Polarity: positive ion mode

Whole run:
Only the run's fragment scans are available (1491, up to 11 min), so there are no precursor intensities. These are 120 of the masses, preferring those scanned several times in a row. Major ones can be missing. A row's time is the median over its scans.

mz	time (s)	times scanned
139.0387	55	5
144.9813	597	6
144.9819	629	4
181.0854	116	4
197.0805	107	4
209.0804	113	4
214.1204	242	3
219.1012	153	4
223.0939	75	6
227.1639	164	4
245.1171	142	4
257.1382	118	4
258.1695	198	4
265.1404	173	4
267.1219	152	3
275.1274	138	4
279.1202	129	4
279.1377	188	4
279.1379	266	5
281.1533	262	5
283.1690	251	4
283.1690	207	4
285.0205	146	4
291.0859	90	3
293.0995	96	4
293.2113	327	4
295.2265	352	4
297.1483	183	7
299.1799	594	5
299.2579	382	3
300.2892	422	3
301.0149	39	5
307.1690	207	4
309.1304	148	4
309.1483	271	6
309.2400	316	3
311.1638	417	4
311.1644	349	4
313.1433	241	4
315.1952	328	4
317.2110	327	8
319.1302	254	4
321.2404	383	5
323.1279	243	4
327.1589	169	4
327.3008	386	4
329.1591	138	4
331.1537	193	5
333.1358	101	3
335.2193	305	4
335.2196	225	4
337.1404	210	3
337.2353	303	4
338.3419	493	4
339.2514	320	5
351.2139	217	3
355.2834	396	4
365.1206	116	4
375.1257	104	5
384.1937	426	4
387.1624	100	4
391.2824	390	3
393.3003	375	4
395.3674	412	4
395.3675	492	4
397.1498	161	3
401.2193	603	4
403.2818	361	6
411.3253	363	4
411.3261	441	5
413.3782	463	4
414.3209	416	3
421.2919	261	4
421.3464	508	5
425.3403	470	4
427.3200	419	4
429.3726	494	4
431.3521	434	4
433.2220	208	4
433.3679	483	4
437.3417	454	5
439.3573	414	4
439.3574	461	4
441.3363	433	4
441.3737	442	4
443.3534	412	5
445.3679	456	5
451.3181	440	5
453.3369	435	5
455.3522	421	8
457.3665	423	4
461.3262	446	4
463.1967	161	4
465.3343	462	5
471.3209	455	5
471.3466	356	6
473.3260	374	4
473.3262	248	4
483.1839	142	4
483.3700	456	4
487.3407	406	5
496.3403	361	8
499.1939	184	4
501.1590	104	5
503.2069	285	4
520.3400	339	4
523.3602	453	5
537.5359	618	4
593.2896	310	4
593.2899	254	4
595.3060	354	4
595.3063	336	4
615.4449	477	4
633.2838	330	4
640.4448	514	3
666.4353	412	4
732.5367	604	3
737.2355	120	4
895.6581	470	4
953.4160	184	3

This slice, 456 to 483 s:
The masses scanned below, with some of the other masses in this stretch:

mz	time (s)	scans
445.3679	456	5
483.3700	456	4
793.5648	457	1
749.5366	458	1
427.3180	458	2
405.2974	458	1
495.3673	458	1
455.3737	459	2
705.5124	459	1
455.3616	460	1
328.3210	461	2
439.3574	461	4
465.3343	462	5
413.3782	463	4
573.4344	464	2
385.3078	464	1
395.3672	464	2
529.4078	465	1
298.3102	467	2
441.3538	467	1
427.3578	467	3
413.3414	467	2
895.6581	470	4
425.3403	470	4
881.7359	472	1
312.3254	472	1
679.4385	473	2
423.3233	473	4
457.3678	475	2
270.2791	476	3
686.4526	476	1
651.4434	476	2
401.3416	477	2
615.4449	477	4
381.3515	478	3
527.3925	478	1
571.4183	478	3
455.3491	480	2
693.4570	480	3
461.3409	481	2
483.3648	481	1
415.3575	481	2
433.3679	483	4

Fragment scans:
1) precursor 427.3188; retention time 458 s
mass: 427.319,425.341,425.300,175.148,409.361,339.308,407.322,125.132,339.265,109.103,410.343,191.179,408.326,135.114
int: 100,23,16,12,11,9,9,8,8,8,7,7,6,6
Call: Small ions: 125.132 C9H17+.

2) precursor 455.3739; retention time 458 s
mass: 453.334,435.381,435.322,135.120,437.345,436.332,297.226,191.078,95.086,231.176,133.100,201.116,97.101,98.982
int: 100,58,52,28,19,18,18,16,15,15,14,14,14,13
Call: Small ions: 97.101 C7H13+, 95.086 C7H11+.

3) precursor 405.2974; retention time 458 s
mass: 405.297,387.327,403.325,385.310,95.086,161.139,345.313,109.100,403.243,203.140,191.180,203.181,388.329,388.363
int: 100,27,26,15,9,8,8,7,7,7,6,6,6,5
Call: Small ions: 161.139 C6H17N4O+, 95.086 C7H11+.

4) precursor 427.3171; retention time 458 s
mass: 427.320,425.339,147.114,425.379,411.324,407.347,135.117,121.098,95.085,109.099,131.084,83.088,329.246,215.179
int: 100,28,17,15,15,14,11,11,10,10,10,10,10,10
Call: Small ions: 135.117 C10H15+, 95.085 C7H11+.

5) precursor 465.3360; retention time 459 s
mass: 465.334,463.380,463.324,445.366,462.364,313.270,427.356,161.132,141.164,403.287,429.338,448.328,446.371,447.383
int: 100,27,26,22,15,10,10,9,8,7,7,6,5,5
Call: Small ions: 161.132 C12H17+.

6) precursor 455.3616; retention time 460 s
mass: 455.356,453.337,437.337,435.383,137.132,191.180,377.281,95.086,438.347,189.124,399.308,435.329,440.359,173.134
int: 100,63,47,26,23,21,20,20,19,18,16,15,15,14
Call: Small ions: 137.132 C10H17+, 95.086 C7H11+.

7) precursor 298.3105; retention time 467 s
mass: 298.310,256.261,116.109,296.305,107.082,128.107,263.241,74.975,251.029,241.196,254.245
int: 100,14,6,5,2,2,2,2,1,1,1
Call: Likely formula C19H39NO ([M+H]+, ion C19H40NO+).

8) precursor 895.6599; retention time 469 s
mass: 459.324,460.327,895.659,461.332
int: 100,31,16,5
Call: Tentative composition C60H88NaO4+.

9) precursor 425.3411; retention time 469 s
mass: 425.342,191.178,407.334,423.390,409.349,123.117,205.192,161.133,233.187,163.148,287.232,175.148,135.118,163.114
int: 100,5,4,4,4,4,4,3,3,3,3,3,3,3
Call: Ion formula C29H45O2+; adduct and structure open.

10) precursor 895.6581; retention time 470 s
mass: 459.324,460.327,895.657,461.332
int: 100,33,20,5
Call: Tentative composition C60H88NaO4+.

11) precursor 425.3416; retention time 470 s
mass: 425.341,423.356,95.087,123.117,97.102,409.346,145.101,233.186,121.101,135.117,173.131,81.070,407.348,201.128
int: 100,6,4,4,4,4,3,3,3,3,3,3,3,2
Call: Ion formula C29H45O2+; adduct and structure open.

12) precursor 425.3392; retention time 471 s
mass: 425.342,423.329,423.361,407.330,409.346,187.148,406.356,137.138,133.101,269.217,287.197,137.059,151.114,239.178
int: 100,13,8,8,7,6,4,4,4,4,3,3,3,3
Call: Ion formula C29H45O2+; adduct and structure open. A better scan would help confirm this.

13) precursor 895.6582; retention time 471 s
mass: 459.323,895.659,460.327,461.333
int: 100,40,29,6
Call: Tentative composition C60H88NaO4+.

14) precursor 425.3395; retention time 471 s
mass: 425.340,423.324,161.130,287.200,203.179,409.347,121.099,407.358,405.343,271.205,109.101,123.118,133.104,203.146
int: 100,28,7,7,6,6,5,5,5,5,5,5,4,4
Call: Tentative composition C29H45O2+. A better scan would help confirm this.

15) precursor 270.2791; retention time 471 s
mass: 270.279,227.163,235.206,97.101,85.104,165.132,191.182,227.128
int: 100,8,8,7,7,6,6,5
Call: Tentative composition C17H36NO+.

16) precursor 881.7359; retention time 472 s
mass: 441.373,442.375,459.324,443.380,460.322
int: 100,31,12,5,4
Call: Tentative composition C60H97O4+.
Fragment ions:
  m/z 459.324 C32H43O2+
  m/z 441.373 C30H49O2+

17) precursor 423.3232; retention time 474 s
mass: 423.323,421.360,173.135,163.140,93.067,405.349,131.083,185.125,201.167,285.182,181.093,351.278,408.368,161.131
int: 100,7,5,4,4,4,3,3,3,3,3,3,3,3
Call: Tentative composition C27H44NaO2+. This ion alone may not settle the call.

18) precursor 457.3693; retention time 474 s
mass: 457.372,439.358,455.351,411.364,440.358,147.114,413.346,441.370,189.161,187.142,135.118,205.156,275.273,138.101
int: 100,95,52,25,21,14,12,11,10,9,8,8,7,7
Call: Neutral losses: H2O to 439.358, CH2O2 to 411.364. Candidate ion formulas, none certain: C30H49O3+ 0.84. Under C30H49O3+: assigned product ions: 439.358 C30H47O2+, 275.273 C20H35+.

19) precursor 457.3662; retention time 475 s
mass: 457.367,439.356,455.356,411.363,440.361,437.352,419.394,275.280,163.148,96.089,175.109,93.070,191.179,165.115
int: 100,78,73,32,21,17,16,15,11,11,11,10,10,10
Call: Ion formula C30H49O3+; adduct and structure open.

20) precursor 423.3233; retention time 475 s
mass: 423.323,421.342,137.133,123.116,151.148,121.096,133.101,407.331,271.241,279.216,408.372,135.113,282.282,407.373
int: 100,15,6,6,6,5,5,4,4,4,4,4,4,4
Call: Ion formula C27H44NaO2+; adduct and structure open. This ion alone may not settle the call.

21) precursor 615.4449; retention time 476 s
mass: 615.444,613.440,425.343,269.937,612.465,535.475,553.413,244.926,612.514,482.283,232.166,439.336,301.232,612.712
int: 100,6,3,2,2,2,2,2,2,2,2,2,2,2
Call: Ion formula C32H64NaO9+; adduct and structure open. This ion alone may not settle the call.

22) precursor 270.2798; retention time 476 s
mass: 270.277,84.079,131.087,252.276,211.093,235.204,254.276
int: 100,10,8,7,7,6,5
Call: Ion formula C17H36NO+; adduct and structure open. A better scan would help confirm this.

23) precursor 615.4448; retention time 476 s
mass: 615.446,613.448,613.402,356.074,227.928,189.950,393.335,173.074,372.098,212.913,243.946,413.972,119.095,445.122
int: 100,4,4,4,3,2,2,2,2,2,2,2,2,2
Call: Ion formula C32H64NaO9+; adduct and structure open. This ion alone may not settle the call.

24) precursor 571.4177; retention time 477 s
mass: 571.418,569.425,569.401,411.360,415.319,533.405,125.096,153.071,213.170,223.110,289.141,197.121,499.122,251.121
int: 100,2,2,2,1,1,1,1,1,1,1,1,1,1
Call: Ion formula C30H60NaO8+; adduct and structure open. This ion alone may not settle the call.

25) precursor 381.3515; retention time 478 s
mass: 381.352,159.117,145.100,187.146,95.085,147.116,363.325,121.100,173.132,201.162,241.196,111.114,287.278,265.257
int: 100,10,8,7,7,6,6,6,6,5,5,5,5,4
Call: Tentative composition C28H45+.

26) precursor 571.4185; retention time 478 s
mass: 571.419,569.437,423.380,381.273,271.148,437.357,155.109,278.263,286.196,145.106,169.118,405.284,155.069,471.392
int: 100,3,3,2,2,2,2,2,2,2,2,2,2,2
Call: Tentative composition C30H60NaO8+. This ion alone may not settle the call.

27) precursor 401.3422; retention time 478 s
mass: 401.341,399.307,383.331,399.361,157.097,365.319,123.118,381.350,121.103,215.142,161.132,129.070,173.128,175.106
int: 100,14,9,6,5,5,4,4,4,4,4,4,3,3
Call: Likely formula C27H44O2 ([M+H]+, ion C27H45O2+).

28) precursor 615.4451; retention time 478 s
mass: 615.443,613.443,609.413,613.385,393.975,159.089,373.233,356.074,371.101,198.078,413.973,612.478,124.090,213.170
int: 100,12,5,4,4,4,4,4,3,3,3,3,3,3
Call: Tentative composition C32H64NaO9+. This ion alone may not settle the call.

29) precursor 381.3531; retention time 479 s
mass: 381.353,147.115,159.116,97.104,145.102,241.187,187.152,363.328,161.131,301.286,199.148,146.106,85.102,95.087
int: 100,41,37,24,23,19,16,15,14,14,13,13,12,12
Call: Ion formula C28H45+; adduct and structure open. A better scan would help confirm this.

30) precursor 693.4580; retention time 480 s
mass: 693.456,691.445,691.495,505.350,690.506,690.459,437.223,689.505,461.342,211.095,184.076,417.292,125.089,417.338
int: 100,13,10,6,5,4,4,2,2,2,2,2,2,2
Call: Tentative composition C37H66NaO10+. A better scan would help confirm this.

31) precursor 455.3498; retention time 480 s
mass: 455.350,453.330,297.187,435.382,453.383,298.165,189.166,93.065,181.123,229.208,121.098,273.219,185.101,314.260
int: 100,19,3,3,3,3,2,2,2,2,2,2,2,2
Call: Tentative composition C30H47O3+. A better scan would help confirm this.

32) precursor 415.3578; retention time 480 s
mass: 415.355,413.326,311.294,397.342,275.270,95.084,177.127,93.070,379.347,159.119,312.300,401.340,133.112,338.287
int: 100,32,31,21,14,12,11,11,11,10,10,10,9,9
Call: Tentative composition C28H47O2+.

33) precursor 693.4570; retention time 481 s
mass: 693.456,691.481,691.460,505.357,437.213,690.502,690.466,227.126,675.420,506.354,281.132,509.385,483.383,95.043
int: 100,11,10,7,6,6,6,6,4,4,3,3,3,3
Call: Ion formula C37H66NaO10+; adduct and structure open. A better scan would help confirm this.

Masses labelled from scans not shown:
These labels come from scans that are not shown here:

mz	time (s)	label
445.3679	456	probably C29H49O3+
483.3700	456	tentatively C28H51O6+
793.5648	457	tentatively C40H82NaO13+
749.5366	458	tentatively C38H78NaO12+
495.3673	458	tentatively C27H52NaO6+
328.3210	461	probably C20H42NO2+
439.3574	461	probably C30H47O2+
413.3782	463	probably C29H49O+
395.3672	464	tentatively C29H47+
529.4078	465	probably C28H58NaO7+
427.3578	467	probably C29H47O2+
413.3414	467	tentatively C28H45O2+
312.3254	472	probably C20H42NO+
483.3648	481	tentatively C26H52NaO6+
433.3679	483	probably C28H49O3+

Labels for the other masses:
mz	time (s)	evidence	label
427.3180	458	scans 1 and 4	not assigned
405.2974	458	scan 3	not assigned
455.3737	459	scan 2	not assigned
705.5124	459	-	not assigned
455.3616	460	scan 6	not assigned
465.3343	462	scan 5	not assigned
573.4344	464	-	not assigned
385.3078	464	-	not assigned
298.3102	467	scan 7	probably C19H39NO [M+H]+
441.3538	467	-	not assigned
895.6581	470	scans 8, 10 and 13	tentatively C60H88NaO4+
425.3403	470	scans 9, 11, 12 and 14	probably C29H45O2+
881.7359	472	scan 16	tentatively C60H97O4+
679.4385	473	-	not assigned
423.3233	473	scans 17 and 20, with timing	probably [M+Na]+ of the molecule that gives 401.3416 (C27H44O2)
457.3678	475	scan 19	probably C30H49O3+
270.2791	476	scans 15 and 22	tentatively C17H36NO+
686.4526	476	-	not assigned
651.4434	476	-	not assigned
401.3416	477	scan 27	probably C27H44O2 [M+H]+
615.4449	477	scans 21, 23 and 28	probably C32H64NaO9+
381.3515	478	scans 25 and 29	tentatively C28H45+
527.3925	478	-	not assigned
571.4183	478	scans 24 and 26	probably C30H60NaO8+
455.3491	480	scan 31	tentatively C30H47O3+
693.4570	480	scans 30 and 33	tentatively C37H66NaO10+
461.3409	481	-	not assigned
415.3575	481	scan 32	tentatively C28H47O2+

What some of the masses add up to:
- At 477 s, 2 masses probably come from one molecule, C27H44O2: 401.3416 [M+H]+ and 423.3233 [M+Na]+.